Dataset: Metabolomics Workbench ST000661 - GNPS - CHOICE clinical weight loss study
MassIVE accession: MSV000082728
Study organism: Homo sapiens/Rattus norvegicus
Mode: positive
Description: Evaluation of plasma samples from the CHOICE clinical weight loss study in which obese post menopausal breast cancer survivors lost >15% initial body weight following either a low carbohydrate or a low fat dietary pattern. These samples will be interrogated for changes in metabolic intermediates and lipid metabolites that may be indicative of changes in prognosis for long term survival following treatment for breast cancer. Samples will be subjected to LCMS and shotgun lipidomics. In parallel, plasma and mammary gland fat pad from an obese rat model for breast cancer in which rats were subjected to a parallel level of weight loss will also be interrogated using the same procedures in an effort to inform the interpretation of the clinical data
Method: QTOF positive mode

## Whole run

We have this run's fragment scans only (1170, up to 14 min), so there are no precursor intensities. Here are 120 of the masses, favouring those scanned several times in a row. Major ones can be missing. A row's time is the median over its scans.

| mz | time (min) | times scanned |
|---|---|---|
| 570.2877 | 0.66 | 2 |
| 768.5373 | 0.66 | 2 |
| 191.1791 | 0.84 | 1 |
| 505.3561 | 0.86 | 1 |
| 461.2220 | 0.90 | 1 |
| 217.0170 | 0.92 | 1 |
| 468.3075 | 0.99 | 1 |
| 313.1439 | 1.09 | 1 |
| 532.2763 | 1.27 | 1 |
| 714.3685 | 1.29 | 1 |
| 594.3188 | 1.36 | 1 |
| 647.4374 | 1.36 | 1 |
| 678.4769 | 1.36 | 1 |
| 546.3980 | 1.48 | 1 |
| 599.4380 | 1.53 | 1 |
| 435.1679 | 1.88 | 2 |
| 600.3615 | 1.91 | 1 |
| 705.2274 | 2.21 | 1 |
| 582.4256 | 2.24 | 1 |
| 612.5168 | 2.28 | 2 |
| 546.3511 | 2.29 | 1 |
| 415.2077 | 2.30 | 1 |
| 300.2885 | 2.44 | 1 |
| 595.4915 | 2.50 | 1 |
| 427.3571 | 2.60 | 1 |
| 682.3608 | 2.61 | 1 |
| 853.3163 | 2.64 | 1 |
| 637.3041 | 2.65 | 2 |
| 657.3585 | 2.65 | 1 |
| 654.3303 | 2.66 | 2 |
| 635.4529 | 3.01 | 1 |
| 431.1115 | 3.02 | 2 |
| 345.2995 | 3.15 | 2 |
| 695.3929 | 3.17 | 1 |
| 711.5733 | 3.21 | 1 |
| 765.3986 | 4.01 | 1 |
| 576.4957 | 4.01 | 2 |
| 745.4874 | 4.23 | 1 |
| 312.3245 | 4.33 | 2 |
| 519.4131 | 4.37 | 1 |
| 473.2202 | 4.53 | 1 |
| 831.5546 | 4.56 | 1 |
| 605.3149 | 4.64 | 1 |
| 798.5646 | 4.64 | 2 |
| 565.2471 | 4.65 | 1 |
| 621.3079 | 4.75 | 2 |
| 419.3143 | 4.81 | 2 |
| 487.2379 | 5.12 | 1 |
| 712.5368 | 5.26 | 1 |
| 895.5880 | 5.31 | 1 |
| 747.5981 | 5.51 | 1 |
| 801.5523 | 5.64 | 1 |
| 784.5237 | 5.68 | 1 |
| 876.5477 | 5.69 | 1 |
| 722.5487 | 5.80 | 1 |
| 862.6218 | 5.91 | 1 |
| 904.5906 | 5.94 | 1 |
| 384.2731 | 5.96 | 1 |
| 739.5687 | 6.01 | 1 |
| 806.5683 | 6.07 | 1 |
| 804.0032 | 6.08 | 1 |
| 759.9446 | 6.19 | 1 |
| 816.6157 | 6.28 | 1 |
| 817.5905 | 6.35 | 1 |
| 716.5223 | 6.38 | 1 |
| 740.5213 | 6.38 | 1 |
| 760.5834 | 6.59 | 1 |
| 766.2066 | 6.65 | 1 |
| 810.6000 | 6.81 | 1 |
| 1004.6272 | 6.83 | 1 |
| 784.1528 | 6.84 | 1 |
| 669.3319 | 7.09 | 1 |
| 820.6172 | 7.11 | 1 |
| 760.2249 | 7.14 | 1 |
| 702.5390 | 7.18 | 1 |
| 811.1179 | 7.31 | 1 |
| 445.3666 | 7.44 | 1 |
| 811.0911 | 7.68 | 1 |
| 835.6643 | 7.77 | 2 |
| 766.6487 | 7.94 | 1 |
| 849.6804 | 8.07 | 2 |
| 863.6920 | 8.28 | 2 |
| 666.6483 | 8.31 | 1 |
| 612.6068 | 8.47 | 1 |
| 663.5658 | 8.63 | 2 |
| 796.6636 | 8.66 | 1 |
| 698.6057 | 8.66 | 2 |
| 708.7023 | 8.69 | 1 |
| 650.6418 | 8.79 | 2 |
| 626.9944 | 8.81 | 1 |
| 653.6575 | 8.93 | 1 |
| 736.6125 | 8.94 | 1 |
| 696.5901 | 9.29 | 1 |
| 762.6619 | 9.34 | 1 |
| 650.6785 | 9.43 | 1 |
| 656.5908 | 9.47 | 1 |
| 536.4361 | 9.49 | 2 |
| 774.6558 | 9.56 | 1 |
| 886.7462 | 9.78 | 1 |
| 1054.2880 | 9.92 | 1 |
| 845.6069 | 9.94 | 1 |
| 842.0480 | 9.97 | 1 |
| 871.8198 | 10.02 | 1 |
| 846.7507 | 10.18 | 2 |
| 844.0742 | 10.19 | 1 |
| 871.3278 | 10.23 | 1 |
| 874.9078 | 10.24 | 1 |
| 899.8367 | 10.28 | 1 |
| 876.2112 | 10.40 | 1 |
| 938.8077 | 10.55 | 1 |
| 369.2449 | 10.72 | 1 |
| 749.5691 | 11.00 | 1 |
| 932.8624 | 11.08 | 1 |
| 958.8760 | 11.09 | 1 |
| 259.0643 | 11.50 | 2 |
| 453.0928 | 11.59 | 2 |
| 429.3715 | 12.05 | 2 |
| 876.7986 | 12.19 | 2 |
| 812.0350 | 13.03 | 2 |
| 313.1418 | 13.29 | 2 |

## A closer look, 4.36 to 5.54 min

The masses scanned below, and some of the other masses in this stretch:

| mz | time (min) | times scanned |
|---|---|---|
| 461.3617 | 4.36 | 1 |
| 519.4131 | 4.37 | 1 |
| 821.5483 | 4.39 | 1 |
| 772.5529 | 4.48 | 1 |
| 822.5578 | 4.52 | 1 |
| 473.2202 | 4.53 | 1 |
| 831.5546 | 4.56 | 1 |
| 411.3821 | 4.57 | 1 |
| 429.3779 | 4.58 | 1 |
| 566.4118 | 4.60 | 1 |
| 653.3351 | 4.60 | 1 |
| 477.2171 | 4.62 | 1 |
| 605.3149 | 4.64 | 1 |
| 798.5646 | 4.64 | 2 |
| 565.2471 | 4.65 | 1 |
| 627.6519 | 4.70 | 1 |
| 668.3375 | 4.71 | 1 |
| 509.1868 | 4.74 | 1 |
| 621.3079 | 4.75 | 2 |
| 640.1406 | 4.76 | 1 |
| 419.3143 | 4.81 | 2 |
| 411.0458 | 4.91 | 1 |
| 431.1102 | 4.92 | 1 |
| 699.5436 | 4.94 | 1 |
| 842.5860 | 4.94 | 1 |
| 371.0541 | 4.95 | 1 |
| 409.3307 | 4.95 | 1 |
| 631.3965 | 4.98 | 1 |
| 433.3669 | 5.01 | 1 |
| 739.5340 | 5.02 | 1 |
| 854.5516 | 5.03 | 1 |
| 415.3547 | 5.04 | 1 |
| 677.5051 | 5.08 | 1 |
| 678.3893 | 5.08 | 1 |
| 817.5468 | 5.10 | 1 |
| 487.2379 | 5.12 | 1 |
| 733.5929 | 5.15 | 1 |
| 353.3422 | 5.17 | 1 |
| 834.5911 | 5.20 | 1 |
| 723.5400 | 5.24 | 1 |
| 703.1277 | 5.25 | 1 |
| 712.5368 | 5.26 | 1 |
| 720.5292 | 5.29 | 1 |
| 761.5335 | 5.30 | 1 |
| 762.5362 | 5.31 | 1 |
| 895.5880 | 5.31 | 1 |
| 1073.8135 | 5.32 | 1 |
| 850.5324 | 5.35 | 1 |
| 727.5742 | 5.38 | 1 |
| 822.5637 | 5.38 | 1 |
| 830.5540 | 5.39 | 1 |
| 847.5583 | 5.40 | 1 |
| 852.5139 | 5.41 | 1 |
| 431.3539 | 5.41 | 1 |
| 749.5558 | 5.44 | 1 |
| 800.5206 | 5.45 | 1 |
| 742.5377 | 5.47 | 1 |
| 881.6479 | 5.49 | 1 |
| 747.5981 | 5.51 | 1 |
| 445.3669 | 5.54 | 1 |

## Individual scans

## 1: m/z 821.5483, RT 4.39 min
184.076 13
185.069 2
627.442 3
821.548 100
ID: A weak lead: PC 38:7;O, C46H78NO9P, [M+H]+. What was isolated is the M+1 isotope of that ion. Estimated probability 0.68.

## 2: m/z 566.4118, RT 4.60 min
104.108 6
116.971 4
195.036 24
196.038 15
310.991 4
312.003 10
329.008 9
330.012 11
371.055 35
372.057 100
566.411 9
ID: Best ion formula, uncertain: C29H61NO7P+.

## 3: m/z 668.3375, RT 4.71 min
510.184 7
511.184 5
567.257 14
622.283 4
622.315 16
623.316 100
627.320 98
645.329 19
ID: Formula C37H42FN7O4 ([M+H]+), rings plus double bonds: 20. No structure assigned.
Peak assignments:
- 510.184: C30H25FN3O4+
- 622.283: C36H37FN5O4+
- 623.316: C36H40FN6O3+
- 627.320: C36H42FN5O4+•

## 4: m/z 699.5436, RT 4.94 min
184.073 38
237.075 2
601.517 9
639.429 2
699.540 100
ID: [M+H]+ of SM 34:3;O2, C39H75N2O6P (rule-based lipid annotation).
Peak assignments:
- 184.073: C5H15NO4P+
- 699.540: C39H76N2O6P+ precursor

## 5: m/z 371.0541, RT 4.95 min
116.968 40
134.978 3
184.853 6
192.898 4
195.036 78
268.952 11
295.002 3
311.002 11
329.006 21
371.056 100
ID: Reads as metal adduct ion. Estimated probability 0.78.

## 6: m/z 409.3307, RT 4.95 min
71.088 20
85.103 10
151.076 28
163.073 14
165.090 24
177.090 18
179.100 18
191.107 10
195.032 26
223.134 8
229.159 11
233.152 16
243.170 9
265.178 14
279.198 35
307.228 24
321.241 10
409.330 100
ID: Best ion formula, uncertain: C25H45O4+. This scan alone may not settle the call.

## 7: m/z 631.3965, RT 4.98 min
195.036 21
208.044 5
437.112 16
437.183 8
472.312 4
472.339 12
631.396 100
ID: Best ion formula, uncertain: C35H60KO7+. Another ion of the same compound would help confirm this.

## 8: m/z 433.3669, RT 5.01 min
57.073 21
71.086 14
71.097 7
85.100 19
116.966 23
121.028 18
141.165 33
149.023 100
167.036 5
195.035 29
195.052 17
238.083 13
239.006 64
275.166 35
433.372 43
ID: Best ion formula, uncertain: C28H49O3+. This scan alone may not settle the call.

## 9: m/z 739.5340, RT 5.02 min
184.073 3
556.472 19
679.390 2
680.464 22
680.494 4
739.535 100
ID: Probably SM 34:2;O3, C39H77N2O7P, as [M+Na]+. Estimated probability 0.86.
Peak assignments:
- 680.464: C36H68NNaO7P+
- 739.535: C39H77N2NaO7P+ precursor

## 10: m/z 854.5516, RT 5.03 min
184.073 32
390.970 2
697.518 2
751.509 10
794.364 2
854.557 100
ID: Likely formula C46H80NO11P ([M+H]+, ion C46H81NO11P+). Estimated probability 0.81.
Peak assignments:
- 184.073: C5H15NO4P+
- 697.518: C40H74O7P+
- 751.509: C39H76O11P+
- 854.557: C46H81NO11P+ precursor

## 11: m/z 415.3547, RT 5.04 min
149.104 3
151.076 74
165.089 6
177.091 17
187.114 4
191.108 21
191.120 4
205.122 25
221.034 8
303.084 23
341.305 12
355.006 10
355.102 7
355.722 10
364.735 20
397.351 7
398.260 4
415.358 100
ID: The ion is C28H47O2+. This scan alone may not settle the call. Estimated probability 0.96.
Peak assignments:
- 151.076: C9H11O2+
- 177.091: C11H13O2+
- 191.108: C12H15O2+
- 205.122: C13H17O2+
- 415.358: C28H47O2+ precursor
Possible structures for C28H46O2 [M+H]+ (probability):
- CC(C)=CCCC(C)CCCC(C)CCCC1(C)CCc2cc(O)c(C)c(C)c2O1 (14%)
- CC(C)=CCCC(C)CCCC(C)CCCC1(C)CCc2c(C)c(O)cc(C)c2O1 (6%)
- not listed (80%)

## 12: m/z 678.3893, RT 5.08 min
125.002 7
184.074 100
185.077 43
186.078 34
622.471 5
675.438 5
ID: Formula only (level 4): C40H48FN7O2, [M+H]+.

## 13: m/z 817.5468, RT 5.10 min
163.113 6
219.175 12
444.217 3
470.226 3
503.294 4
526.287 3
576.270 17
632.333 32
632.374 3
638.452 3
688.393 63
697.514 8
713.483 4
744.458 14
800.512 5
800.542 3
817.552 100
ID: Best ion formula, uncertain: C46H78N2O8P+. Another ion of the same compound would help confirm this. Estimated probability 0.53.
Peak assignments:
- 163.113: C11H15O+
- 219.175: C15H23O+
- 503.294: C29H44O5P+
- 576.270: C30H43NO8P+
- 632.333: C34H51NO8P+
- 632.374: C35H55NO7P+
- 688.393: C38H59NO8P+
- 744.458: C42H67NO8P+
- 817.552: C46H78N2O8P+ precursor

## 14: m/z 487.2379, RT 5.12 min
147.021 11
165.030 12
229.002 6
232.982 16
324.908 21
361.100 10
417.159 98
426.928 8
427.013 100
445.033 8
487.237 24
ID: Best ion formula, uncertain: C24H41O6P2+. This scan alone may not settle the call.

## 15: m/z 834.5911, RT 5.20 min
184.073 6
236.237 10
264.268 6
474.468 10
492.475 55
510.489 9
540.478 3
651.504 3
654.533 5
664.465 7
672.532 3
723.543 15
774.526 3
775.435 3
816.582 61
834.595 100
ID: A weak lead: Hex2Cer 32:1;O2, C44H83NO13, [M+H]+. Estimated probability 0.56.
Peak assignments:
- 236.237: C16H30N+
- 264.268: C18H34N+
- 474.468: C32H60NO+
- 492.475: C32H62NO2+
- 510.489: C32H64NO3+
- 651.504: C35H71O10+
- 654.533: C38H72NO7+
- 664.465: C34H66NO11+
- 723.543: C42H75O9+
- 816.582: C44H82NO12+
- 834.595: C44H84NO13+ precursor

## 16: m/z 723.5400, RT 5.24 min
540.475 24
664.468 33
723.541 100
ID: A weak lead: SM 34:2;O2, C39H77N2O6P, [M+Na]+. Estimated probability 0.55.
Peak assignments:
- 664.468: C36H68NNaO6P+
- 723.541: C39H77N2NaO6P+ precursor

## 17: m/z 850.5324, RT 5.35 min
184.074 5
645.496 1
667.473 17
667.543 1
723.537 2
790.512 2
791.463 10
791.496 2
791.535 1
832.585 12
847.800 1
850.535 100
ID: Likely formula C48H78NO8P ([M+Na]+, ion C48H78NNaO8P+). Estimated probability 0.85.
Peak assignments:
- 645.496: C38H71NaO4P+
- 790.512: C46H74NNaO6P+
- 791.463: C45H69NaO8P+
- 791.496: C46H73NaO7P+
- 791.535: C47H77NaO6P+
- 850.535: C48H78NNaO8P+ precursor

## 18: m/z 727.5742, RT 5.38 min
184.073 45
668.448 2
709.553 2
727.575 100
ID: Level 3: SM 36:3;O2 | C41H79N2O6P | [M+H]+.
Peak assignments:
- 184.073: C5H15NO4P+
- 727.575: C41H80N2O6P+ precursor

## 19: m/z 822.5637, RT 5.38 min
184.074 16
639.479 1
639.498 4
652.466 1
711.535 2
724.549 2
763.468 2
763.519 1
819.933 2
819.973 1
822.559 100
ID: Likely formula C46H80NO9P ([M+H]+, ion C46H81NO9P+). Estimated probability 0.81. Class: Glycerophospholipids.
Peak assignments:
- 184.074: C5H15NO4P+
- 711.535: C41H76O7P+
- 822.559: C46H81NO9P+ precursor

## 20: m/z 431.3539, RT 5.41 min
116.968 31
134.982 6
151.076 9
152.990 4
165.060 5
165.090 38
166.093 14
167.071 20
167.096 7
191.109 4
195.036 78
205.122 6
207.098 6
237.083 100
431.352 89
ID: Best ion formula, uncertain: C28H47O3+. This scan alone may not settle the call.

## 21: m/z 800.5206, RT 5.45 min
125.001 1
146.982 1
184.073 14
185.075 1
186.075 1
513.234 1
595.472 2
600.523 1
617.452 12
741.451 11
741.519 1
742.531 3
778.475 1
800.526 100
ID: Best ion formula, uncertain: C44H76NNaO8P+. Estimated probability 0.77. Class: Glycerophospholipids.
Peak assignments:
- 146.982: C2H5NaO4P+
- 741.451: C41H67NaO8P+
- 741.519: C43H75NaO6P+
- 800.526: C44H76NNaO8P+ precursor

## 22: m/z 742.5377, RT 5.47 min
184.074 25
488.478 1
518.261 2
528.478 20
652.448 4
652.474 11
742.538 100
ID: Best ion formula, uncertain: C41H77NO8P+. Estimated probability 0.81. Class: Glycerophospholipids.
Peak assignments:
- 184.074: C5H15NO4P+
- 528.478: C35H62NO2+
- 652.448: C37H65O7P+•
- 652.474: C37H67NO6P+
- 742.538: C41H77NO8P+ precursor

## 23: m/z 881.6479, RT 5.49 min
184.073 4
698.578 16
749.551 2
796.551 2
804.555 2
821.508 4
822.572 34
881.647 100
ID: Best ion formula, uncertain: C51H91N2NaO6P+. Another ion of the same compound would help confirm this.

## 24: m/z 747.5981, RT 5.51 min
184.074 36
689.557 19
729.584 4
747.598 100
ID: A weak lead: SM 36:1;O3, C41H83N2O7P, [M+H]+. This scan alone may not settle the call. Estimated probability 0.64.
Peak assignments:
- 184.074: C5H15NO4P+
- 689.557: C38H78N2O6P+
- 747.598: C41H84N2O7P+ precursor

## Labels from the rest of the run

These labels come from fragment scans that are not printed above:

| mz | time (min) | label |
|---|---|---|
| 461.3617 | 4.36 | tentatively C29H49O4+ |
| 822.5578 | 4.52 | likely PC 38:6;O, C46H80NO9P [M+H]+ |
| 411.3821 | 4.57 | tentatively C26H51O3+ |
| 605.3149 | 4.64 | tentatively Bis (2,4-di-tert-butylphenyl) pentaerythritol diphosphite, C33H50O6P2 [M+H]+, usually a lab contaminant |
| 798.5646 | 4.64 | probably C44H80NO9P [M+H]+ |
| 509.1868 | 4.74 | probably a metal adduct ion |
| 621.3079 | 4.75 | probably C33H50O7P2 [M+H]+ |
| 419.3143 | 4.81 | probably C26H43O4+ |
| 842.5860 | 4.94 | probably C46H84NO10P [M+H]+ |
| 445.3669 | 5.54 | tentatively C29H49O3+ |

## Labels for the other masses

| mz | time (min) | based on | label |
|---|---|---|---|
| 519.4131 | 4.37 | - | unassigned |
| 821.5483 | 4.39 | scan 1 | perhaps an isotope peak of C46H79NO9P+ |
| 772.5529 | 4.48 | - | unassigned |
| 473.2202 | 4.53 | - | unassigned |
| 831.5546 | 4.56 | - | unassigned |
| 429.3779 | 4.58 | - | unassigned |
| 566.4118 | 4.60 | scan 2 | tentatively C29H61NO7P+ |
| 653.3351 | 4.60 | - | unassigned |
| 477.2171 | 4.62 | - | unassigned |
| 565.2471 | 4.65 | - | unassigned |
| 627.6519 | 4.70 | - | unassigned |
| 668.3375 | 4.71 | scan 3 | probably C37H42FN7O4 [M+H]+ |
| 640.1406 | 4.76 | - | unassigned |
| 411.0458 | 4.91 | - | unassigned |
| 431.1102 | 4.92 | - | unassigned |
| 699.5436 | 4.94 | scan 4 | SM 34:3;O2, C39H75N2O6P [M+H]+ |
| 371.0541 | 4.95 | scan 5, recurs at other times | probably a metal adduct ion (perhaps background, or a peak's tail) |
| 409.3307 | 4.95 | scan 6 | tentatively C25H45O4+ |
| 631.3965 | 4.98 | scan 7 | tentatively C35H60KO7+ |
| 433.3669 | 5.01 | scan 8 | tentatively C28H49O3+ |
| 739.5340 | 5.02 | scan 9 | likely SM 34:2;O3, C39H77N2O7P [M+Na]+ |
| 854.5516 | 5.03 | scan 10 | probably C46H80NO11P [M+H]+ |
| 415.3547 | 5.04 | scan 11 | probably C28H47O2+ |
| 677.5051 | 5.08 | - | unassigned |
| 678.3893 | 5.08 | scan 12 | probably C40H48FN7O2 [M+H]+ |
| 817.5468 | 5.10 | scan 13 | tentatively C46H78N2O8P+ |
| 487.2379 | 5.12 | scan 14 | tentatively C24H41O6P2+ |
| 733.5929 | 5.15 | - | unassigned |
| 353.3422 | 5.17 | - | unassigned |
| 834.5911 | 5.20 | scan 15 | tentatively Hex2Cer 32:1;O2, C44H83NO13 [M+H]+ |
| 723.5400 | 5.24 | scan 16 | tentatively SM 34:2;O2, C39H77N2O6P [M+Na]+ |
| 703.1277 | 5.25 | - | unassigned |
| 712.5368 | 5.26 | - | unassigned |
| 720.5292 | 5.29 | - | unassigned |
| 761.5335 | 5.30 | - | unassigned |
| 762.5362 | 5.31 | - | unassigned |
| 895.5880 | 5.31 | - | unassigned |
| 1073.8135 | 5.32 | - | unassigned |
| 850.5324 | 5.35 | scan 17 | probably C48H78NO8P [M+Na]+ |
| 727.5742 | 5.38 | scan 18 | SM 36:3;O2, C41H79N2O6P [M+H]+ |
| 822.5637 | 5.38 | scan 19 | probably C46H80NO9P [M+H]+ |
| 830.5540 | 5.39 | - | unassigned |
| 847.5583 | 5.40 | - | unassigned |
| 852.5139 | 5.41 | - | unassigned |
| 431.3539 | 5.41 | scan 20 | tentatively C28H47O3+ |
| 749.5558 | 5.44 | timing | probably [M+Na]+ of the molecule that gives 727.5742 (SM 36:3;O2) |
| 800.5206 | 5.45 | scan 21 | tentatively C44H76NNaO8P+ |
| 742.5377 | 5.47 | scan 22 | tentatively C41H77NO8P+ |
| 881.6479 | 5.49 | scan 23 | tentatively C51H91N2NaO6P+ |
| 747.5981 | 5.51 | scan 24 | tentatively SM 36:1;O3, C41H83N2O7P [M+H]+ |

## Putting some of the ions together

- At 5.38 min, 2 masses probably come from one molecule, SM 36:3;O2 (C41H79N2O6P): 727.5742 [M+H]+ and 749.5558 [M+Na]+.